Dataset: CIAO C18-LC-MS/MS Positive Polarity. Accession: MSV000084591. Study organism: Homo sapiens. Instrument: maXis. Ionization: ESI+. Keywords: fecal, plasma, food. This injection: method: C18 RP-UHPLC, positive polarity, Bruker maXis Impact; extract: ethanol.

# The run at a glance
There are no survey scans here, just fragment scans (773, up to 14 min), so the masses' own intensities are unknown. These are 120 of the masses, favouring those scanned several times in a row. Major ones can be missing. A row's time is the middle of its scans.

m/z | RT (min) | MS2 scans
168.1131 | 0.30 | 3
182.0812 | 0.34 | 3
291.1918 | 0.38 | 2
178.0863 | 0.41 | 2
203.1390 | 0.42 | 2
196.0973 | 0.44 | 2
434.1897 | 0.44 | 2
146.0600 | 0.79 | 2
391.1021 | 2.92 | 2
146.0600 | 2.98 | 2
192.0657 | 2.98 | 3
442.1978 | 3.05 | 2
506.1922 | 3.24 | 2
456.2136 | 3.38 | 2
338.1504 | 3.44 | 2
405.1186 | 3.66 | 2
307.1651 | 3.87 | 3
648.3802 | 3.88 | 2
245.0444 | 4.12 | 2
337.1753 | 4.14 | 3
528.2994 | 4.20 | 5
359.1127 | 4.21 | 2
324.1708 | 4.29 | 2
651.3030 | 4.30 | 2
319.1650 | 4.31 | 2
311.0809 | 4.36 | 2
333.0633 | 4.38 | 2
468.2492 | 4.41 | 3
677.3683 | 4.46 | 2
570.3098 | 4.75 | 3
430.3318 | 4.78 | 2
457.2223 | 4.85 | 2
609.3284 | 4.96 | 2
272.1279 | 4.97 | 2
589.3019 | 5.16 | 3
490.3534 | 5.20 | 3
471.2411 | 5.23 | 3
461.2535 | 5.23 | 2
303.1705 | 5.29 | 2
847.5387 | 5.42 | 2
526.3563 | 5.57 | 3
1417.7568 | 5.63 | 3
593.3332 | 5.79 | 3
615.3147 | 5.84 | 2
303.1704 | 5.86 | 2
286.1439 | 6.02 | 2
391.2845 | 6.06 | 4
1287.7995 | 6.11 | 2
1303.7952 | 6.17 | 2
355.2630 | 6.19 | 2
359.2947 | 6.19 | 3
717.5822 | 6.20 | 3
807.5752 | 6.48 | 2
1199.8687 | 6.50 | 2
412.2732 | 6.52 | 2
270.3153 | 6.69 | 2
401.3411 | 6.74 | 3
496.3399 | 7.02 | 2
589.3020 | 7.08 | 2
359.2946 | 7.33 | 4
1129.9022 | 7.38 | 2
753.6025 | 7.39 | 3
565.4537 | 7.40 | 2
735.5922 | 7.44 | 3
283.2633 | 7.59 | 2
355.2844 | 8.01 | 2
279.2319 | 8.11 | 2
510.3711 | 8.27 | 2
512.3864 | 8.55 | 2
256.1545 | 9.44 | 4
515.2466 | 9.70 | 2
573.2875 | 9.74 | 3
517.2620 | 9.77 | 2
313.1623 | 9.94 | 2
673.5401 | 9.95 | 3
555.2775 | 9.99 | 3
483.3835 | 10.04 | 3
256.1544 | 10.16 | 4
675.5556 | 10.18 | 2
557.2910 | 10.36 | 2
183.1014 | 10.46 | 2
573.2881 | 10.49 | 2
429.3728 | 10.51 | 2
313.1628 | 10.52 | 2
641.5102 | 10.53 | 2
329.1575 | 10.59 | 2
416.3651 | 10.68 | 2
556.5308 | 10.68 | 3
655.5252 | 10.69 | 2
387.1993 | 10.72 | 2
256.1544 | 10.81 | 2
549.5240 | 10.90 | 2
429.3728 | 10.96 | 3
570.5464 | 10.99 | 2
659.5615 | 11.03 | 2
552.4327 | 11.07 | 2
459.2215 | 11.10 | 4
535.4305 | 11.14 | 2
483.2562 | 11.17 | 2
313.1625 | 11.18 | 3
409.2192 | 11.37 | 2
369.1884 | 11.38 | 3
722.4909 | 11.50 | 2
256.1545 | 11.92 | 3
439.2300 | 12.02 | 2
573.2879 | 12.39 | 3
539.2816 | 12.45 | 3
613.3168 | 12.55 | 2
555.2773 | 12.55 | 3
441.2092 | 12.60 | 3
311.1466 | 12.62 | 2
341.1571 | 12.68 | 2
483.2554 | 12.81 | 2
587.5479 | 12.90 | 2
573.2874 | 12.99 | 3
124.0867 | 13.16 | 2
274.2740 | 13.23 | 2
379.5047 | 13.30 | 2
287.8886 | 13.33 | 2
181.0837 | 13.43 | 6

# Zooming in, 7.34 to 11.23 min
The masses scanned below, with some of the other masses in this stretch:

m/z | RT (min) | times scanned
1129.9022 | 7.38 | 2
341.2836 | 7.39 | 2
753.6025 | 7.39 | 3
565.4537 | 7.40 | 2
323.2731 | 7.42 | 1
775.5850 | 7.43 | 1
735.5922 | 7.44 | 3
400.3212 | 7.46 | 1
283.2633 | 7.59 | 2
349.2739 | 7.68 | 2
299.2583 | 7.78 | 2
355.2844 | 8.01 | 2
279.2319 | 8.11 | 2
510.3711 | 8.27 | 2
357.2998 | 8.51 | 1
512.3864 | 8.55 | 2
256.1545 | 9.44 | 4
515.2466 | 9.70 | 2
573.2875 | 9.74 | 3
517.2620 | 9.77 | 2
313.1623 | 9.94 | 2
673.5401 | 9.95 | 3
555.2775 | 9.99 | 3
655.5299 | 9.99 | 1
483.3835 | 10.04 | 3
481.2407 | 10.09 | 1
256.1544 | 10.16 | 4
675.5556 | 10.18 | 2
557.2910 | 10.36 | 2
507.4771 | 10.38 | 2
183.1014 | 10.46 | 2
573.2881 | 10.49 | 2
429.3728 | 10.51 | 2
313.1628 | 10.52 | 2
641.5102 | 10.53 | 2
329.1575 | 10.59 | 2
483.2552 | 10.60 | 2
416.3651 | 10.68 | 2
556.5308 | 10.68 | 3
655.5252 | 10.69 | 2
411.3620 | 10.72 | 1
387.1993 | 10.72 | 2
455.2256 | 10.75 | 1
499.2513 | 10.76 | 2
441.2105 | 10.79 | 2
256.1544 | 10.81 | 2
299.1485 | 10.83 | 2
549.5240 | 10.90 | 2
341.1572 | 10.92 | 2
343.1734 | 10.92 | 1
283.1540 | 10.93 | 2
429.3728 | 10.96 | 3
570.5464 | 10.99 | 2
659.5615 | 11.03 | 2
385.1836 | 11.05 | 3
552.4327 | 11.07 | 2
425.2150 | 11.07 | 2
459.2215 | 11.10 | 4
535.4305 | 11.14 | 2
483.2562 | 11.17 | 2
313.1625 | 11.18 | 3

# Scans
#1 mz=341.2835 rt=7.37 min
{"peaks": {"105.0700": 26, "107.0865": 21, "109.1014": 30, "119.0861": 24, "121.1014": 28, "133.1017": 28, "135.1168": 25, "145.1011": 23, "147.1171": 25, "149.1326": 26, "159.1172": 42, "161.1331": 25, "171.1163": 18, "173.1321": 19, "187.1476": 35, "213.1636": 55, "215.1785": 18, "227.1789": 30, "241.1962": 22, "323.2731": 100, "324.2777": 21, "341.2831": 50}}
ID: The ion is C24H37O+. Class: Steroids and steroid derivatives.
Peak assignments:
341.2831 = C24H37O+ (precursor)
323.2731 = C24H35+ (loss of H2O)
241.1962 = C18H25+
227.1789 = C17H23+
213.1636 = C16H21+
187.1476 = C14H19+
173.1321 = C13H17+
171.1163 = C13H15+
161.1331 = C12H17+
159.1172 = C12H15+
149.1326 = C11H17+
147.1171 = C11H15+
145.1011 = C11H13+
135.1168 = C10H15+
133.1017 = C10H13+
119.0861 = C9H11+
109.1014 = C8H13+
107.0865 = C8H11+
105.0700 = C8H9+

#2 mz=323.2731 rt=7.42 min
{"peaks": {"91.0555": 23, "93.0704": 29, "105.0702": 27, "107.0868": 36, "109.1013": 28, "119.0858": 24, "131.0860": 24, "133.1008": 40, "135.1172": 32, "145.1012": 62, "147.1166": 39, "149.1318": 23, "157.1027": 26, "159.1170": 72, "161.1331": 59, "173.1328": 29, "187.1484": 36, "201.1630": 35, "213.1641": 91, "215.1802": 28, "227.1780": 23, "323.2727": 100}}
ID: The ion is C24H35+.
Peak assignments:
323.2727 = C24H35+ (precursor)
215.1802 = C16H23+
213.1641 = C16H21+
201.1630 = C15H21+
187.1484 = C14H19+
173.1328 = C13H17+
161.1331 = C12H17+
159.1170 = C12H15+
149.1318 = C11H17+
147.1166 = C11H15+
145.1012 = C11H13+
135.1172 = C10H15+
133.1008 = C10H13+
131.0860 = C10H11+
119.0858 = C9H11+
109.1013 = C8H13+
105.0702 = C8H9+
93.0704 = C7H9+

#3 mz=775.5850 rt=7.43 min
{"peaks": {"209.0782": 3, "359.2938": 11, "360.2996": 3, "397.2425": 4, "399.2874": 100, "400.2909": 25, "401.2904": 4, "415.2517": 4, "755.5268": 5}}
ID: The ion is C48H80NaO6+. Class: Steroids and steroid derivatives.
Peak assignments:
399.2874 = C24H40NaO3+
359.2938 = C24H39O2+

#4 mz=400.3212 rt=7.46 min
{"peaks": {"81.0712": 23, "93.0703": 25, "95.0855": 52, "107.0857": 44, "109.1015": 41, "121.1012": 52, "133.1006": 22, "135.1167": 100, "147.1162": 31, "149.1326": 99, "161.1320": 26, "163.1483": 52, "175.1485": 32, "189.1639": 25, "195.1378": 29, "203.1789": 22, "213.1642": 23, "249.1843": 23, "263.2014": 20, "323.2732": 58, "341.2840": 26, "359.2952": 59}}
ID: The ion is C26H42NO2+.
Peak assignments:
359.2952 = C24H39O2+ (loss of C2H3N)
341.2840 = C24H37O+ (loss of C2H5NO)
323.2732 = C24H35+ (loss of C2H7NO2)
263.2014 = C17H27O2+
249.1843 = C16H25O2+
213.1642 = C16H21+
203.1789 = C15H23+
195.1378 = C12H19O2+
189.1639 = C14H21+
175.1485 = C13H19+
163.1483 = C12H19+
161.1320 = C12H17+
149.1326 = C11H17+
147.1162 = C11H15+
135.1167 = C10H15+
133.1006 = C10H13+
109.1015 = C8H13+
107.0857 = C8H11+
95.0855 = C7H11+
93.0703 = C7H9+

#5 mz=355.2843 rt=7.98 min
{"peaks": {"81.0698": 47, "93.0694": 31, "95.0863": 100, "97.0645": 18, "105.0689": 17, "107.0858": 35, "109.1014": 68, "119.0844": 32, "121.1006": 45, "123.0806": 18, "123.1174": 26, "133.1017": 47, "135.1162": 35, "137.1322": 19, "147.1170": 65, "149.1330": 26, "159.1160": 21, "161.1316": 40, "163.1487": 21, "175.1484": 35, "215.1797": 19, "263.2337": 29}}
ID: C21H39O4+; most likely C21H38O4 as [M+H]+. No structure assigned. Class: Fatty Acyls.
Peak assignments:
175.1484 = C13H19+
163.1487 = C12H19+
149.1330 = C11H17+
147.1170 = C11H15+
137.1322 = C10H17+
135.1162 = C10H15+
133.1017 = C10H13+
123.1174 = C9H15+
109.1014 = C8H13+
107.0858 = C8H11+
97.0645 = C6H9O+
95.0863 = C7H11+
93.0694 = C7H9+
81.0698 = C6H9+

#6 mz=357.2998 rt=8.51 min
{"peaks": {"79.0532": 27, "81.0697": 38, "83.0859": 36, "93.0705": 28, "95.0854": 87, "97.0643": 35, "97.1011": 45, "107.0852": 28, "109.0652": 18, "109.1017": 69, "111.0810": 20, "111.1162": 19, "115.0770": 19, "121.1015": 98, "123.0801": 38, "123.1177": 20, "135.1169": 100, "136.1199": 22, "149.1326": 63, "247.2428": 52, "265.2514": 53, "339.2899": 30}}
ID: Level 3: C21H40O4 | [M+H]+ | MG 18:1 or isomer. The chain is known only by its carbons and double bonds. Belongs to monoacylglycerol.
Peak assignments:
339.2899 = C21H39O3+ (loss of H2O)
247.2428 = C18H31+
149.1326 = C11H17+
135.1169 = C10H15+
123.1177 = C9H15+
111.1162 = C8H15+
111.0810 = C7H11O+
109.1017 = C8H13+
107.0852 = C8H11+
97.1011 = C7H13+
97.0643 = C6H9O+
95.0854 = C7H11+
93.0705 = C7H9+
83.0859 = C6H11+
81.0697 = C6H9+

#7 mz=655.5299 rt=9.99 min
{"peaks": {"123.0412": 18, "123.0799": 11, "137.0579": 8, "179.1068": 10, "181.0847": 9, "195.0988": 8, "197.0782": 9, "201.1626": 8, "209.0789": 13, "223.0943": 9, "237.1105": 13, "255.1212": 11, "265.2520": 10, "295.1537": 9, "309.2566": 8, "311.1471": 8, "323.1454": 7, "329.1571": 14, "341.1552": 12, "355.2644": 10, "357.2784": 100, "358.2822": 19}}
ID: The ion is C42H71O5+. This ion alone may not settle the call.
Peak assignments:
357.2784 = C24H37O2+
355.2644 = C24H35O2+
295.1537 = C16H23O5+
265.2520 = C18H33O+
179.1068 = C11H15O2+

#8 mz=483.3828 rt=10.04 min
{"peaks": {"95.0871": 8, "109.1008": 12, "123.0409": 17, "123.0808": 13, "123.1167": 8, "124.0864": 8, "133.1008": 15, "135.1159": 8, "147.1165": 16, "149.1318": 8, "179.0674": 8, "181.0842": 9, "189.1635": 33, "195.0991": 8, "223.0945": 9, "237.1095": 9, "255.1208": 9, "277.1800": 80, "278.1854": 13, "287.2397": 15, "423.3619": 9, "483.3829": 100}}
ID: Ion formula probably C32H51O3+. Class: Prenol lipids.
Ranked candidates for C32H50O3 [M+H]+:
3-Acetylbetulinaldehyde, C=C(C)C1CCC2(C=O)CCC3(C)C(CCC4C5(C)CCC(OC(C)=O)C(C)(C)C5CCC43C)C12 (0.15)
CC(=O)OC1CCC2(C)C(CCC3(C)C2C(=O)C=C2C4CC(C)(C)CCC4(C)CCC23C)C1(C)C (0.03)
something else (0.82)
Peak assignments:
483.3829 = C32H51O3+ (precursor)
423.3619 = C30H47O+ (loss of C2H4O2)
277.1800 = C17H25O3+
189.1635 = C14H21+
149.1318 = C11H17+
147.1165 = C11H15+
133.1008 = C10H13+
123.1167 = C9H15+
109.1008 = C8H13+

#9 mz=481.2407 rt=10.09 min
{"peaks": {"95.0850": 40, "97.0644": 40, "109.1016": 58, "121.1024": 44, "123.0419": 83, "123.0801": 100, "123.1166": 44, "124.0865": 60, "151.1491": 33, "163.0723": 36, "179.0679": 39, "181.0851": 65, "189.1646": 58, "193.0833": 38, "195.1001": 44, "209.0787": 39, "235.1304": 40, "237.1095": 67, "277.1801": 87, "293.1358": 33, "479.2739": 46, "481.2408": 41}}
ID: Low-mass fragments fit 123.1166 C9H15+, 109.1016 C8H13+.

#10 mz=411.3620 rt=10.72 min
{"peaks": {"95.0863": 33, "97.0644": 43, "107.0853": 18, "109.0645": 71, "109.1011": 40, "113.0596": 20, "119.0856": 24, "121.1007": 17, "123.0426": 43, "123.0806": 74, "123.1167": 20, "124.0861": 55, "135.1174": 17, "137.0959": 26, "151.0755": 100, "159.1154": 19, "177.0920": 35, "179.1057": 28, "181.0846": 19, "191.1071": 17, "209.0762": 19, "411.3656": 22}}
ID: Ion formula probably C29H47O+. This spectrum alone may not be enough to confirm it.

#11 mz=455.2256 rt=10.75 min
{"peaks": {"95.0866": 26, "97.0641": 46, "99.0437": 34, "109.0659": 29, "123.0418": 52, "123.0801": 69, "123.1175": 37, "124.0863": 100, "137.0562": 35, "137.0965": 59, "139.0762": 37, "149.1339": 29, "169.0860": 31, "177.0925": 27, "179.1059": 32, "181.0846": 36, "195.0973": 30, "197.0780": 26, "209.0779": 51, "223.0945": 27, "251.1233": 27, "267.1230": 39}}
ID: Ion formula probably C21H36NaO9+. This spectrum alone may not be enough to confirm it.
Peak assignments:
267.1230 = C14H19O5+
223.0945 = C10H16NaO4+
197.0780 = C8H14NaO4+
181.0846 = C8H14NaO3+
179.1059 = C11H15O2+
169.0860 = C9H13O3+
139.0762 = C8H11O2+
137.0965 = C9H13O+
123.1175 = C9H15+
109.0659 = C7H9O+
99.0437 = C5H7O2+
97.0641 = C6H9O+
95.0866 = C7H11+

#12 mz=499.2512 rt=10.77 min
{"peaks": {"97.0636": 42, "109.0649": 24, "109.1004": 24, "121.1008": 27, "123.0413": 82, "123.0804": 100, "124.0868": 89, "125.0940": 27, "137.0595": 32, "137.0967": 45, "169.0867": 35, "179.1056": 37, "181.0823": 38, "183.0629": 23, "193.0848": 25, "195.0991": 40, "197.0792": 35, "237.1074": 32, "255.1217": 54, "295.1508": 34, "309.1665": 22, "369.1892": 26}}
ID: Ion formula probably C23H40NaO10+.
Peak assignments:
369.1892 = C17H30NaO7+
197.0792 = C8H14NaO4+
195.0991 = C9H16NaO3+
183.0629 = C7H12NaO4+
169.0867 = C9H13O3+
137.0967 = C9H13O+
137.0595 = C8H9O2+
125.0940 = C6H14NaO+
109.1004 = C8H13+
109.0649 = C7H9O+

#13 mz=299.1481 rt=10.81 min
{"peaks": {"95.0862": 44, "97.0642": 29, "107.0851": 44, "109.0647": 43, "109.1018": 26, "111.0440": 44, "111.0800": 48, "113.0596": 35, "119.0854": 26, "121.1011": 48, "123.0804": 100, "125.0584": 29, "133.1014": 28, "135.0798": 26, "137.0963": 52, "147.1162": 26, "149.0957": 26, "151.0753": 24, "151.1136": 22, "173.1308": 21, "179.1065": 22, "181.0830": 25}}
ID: Ion formula probably C15H23O6+.
Peak assignments:
179.1065 = C11H15O2+
151.0753 = C9H11O2+
149.0957 = C10H13O+
147.1162 = C11H15+
137.0963 = C9H13O+
135.0798 = C9H11O+
133.1014 = C10H13+
119.0854 = C9H11+
113.0596 = C6H9O2+
111.0800 = C7H11O+
111.0440 = C6H7O2+
109.1018 = C8H13+
109.0647 = C7H9O+
107.0851 = C8H11+
97.0642 = C6H9O+
95.0862 = C7H11+

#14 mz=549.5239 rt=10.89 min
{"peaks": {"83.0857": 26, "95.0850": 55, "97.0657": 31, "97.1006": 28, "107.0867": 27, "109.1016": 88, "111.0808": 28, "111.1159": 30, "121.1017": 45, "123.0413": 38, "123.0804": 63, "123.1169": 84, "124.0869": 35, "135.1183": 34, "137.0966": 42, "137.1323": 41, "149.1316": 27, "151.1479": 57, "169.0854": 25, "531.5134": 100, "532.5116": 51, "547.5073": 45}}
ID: Precursor loses H2O to 531.5134. Ranked ion formulas (unconfirmed): C36H69O3+, score 0.96. Under C36H69O3+: fragments: 531.5134 C36H67O2+, 169.0854 C9H13O3+, 151.1479 C11H19+, 137.1323 C10H17+, 137.0966 C9H13O+, 123.1169 C9H15+, 111.0808 C7H11O+, 109.1016 C8H13+, 97.1006 C7H13+, 97.0657 C6H9O+, 95.0850 C7H11+, 83.0857 C6H11+.

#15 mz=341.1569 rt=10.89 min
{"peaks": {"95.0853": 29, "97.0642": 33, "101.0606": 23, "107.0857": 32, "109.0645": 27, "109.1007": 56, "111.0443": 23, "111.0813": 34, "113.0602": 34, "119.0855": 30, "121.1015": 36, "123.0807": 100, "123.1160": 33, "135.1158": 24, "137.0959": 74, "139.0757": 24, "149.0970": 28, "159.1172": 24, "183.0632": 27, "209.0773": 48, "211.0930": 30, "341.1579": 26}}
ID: Ion formula probably C15H26NaO7+. This ion alone may not settle the call.
Peak assignments:
341.1579 = C15H26NaO7+ (precursor)
183.0632 = C7H12NaO4+
159.1172 = C12H15+
149.0970 = C10H13O+
139.0757 = C8H11O2+
137.0959 = C9H13O+
123.1160 = C9H15+
119.0855 = C9H11+
113.0602 = C6H9O2+
111.0813 = C7H11O+
111.0443 = C6H7O2+
109.1007 = C8H13+
109.0645 = C7H9O+
107.0857 = C8H11+
101.0606 = C5H9O2+
97.0642 = C6H9O+
95.0853 = C7H11+

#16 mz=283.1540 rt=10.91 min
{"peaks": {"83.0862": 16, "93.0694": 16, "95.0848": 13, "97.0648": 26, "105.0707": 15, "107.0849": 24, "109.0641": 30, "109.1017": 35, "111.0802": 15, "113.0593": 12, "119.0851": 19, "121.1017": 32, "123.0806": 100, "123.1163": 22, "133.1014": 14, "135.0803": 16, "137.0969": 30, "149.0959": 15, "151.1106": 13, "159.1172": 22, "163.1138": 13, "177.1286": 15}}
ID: [M+H]+ of C15H22O5, probably artemisinin, CC1CCC2C(C)C(=O)OC3OC4(C)CCC1C32OO4.
Ranked candidates for C15H22O5 [M+H]+:
artemisinin, CC1CCC2C(C)C(=O)OC3OC4(C)CCC1C32OO4 (0.72)
CC1CCC2CC(=O)OC3(C)OC4(C)CCC1C23OO4 (0.05)
CC1CCC23OOC(C)(O2)C2OC3(C1)C(C)C(=O)C2C (0.04)
CC1COC2OC3(C)CCC4C(C)C(=O)CC1C24OO3 (0.03)
something else (0.16)
Peak assignments:
177.1286 = C12H17O+
159.1172 = C12H15+
149.0959 = C10H13O+
137.0969 = C9H13O+
135.0803 = C9H11O+
133.1014 = C10H13+
123.1163 = C9H15+
119.0851 = C9H11+
113.0593 = C6H9O2+
111.0802 = C7H11O+
109.1017 = C8H13+
109.0641 = C7H9O+
107.0849 = C8H11+
105.0707 = C8H9+
97.0648 = C6H9O+
95.0848 = C7H11+
93.0694 = C7H9+
83.0862 = C6H11+

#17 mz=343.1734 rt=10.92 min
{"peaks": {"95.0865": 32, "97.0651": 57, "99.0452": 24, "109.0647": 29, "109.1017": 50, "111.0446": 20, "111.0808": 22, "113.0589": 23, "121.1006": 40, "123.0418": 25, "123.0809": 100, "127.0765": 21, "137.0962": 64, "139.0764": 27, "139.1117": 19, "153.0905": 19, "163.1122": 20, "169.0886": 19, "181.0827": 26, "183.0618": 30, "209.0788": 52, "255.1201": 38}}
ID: Low-mass fragments fit 163.1122 C11H15O+, 139.1117 C9H15O+, 137.0962 C9H13O+, 111.0808 C7H11O+, 111.0446 C6H7O2+, 109.1017 C8H13+, 109.0647 C7H9O+, 97.0651 C6H9O+.

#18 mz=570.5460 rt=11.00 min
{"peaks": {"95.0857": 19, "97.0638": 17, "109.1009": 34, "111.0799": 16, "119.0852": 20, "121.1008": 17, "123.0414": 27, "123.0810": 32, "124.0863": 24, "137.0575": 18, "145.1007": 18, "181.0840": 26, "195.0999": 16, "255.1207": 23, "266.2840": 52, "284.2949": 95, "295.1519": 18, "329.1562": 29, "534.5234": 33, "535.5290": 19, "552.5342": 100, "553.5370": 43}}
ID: Probably Cer 35:0;O3, C35H71NO4, as [M+H]+.
Peak assignments:
552.5342 = C35H70NO3+ (loss of H2O)
284.2949 = C18H38NO+
266.2840 = C18H36N+
145.1007 = C11H13+
119.0852 = C9H11+
111.0799 = C7H11O+
109.1009 = C8H13+
95.0857 = C7H11+

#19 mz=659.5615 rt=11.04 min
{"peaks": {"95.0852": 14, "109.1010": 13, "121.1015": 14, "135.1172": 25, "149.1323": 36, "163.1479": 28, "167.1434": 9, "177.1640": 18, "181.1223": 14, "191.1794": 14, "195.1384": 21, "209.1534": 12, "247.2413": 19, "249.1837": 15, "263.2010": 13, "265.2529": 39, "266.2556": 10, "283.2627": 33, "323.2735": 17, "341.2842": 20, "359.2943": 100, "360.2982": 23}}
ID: C42H75O5+; most likely C42H74O5 as [M+H]+. No structure assigned. Class: Steroids and steroid derivatives.
Peak assignments:
359.2943 = C24H39O2+
341.2842 = C24H37O+
323.2735 = C24H35+
283.2627 = C18H35O2+
265.2529 = C18H33O+
263.2010 = C17H27O2+
247.2413 = C18H31+
209.1534 = C13H21O2+
195.1384 = C12H19O2+
191.1794 = C14H23+
181.1223 = C11H17O2+
177.1640 = C13H21+
167.1434 = C11H19O+
163.1479 = C12H19+
149.1323 = C11H17+
135.1172 = C10H15+
109.1010 = C8H13+
95.0852 = C7H11+

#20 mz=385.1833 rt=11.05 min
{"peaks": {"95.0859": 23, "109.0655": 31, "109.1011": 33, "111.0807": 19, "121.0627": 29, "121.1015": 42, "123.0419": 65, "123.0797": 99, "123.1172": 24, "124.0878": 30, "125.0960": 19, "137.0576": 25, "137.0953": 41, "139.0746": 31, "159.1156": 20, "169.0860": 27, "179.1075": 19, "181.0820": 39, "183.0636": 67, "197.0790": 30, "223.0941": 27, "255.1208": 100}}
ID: Low-mass fragments fit 125.0960 C8H13O+, 123.1172 C9H15+, 111.0807 C7H11O+, 109.1011 C8H13+, 95.0859 C7H11+.

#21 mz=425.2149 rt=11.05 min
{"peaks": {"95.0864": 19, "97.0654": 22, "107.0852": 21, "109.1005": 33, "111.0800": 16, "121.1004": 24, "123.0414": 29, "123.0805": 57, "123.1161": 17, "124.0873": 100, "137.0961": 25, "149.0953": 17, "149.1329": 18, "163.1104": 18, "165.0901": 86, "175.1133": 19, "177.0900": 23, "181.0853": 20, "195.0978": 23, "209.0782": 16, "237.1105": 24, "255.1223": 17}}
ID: Ion formula probably C20H34NaO8+. This spectrum alone may not be enough to confirm it.
Peak assignments:
255.1223 = C13H19O5+
237.1105 = C11H18NaO4+
181.0853 = C10H13O3+
163.1104 = C9H16NaO+
149.1329 = C11H17+
149.0953 = C10H13O+
137.0961 = C9H13O+
123.1161 = C9H15+
111.0800 = C7H11O+
109.1005 = C8H13+
107.0852 = C8H11+
97.0654 = C6H9O+
95.0864 = C7H11+

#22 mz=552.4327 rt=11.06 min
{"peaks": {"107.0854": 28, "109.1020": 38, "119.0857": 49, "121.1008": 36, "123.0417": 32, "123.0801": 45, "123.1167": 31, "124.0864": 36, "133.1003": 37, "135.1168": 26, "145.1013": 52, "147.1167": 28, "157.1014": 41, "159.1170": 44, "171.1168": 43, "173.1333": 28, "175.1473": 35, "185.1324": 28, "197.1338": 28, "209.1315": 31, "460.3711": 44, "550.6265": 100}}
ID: Low-mass fragments fit 171.1168 C13H15+, 159.1170 C12H15+, 157.1014 C12H13+, 147.1167 C11H15+, 145.1013 C11H13+, 135.1168 C10H15+, 123.1167 C9H15+, 119.0857 C9H11+, 107.0854 C8H11+.

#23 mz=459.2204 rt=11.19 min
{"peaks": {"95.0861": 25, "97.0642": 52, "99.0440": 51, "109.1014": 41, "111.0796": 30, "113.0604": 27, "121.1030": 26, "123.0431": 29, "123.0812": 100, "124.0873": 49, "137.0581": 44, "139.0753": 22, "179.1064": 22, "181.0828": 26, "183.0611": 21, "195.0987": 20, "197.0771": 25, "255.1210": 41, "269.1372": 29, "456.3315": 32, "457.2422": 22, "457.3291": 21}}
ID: Low-mass fragments fit 109.1014 C8H13+, 99.0440 C5H7O2+.

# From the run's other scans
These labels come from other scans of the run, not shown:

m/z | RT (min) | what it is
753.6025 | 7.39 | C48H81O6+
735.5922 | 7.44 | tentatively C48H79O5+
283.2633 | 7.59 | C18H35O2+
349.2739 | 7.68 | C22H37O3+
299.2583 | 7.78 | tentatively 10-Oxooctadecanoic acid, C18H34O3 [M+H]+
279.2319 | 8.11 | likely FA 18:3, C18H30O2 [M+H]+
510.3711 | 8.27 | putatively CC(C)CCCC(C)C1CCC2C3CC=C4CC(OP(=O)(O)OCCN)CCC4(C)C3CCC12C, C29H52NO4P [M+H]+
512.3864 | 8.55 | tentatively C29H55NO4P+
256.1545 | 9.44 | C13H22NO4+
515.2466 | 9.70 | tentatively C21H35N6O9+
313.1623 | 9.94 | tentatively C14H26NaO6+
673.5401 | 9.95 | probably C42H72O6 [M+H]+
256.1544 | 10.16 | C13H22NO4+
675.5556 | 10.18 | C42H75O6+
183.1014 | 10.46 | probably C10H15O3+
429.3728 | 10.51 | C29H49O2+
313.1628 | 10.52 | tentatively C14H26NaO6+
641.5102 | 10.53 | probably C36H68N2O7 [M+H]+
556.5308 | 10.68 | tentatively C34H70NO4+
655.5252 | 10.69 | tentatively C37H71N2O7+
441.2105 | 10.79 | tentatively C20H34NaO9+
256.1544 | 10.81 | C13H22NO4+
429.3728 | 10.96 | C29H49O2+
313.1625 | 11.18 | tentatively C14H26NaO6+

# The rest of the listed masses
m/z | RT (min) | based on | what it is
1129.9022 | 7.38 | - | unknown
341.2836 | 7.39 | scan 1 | C24H37O+
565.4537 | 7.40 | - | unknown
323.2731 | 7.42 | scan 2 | C24H35+
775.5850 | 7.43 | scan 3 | C48H80NaO6+
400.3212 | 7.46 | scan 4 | C26H42NO2+
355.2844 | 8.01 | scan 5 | probably C21H38O4 [M+H]+
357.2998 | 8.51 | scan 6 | tentatively MG 18:1 or an isomer, C21H40O4 [M+H]+
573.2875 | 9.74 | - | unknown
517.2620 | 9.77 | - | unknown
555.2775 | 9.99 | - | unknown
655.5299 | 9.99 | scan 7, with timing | probably [M+H-H2O]+ of the molecule that gives 673.5401 (C42H72O6)
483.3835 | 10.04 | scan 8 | tentatively C32H51O3+
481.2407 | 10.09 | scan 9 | unknown
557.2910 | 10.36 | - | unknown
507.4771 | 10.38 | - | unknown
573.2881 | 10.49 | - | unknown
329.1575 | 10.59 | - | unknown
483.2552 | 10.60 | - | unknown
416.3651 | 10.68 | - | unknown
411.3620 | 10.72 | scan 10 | tentatively C29H47O+
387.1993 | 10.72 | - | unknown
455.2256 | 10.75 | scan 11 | tentatively C21H36NaO9+
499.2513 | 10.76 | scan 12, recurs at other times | tentatively C23H40NaO10+ (perhaps background, or a peak's tail)
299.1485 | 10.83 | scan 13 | tentatively C15H23O6+
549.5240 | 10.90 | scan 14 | unknown
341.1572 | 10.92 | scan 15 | tentatively C15H26NaO7+
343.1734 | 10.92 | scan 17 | unknown
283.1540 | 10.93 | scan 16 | likely artemisinin, C15H22O5 [M+H]+
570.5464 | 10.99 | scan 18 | likely Cer 35:0;O3, C35H71NO4 [M+H]+
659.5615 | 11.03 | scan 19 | probably C42H74O5 [M+H]+
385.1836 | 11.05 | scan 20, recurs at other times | unknown (perhaps background, or a peak's tail)
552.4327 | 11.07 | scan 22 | unknown
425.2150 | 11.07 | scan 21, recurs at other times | tentatively C20H34NaO8+ (perhaps background, or a peak's tail)
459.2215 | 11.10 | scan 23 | unknown
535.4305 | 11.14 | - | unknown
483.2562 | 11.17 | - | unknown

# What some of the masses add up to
- At 9.95 min, 2 masses probably come from one molecule, C42H72O6: 673.5401 [M+H]+ and 655.5299 [M+H-H2O]+.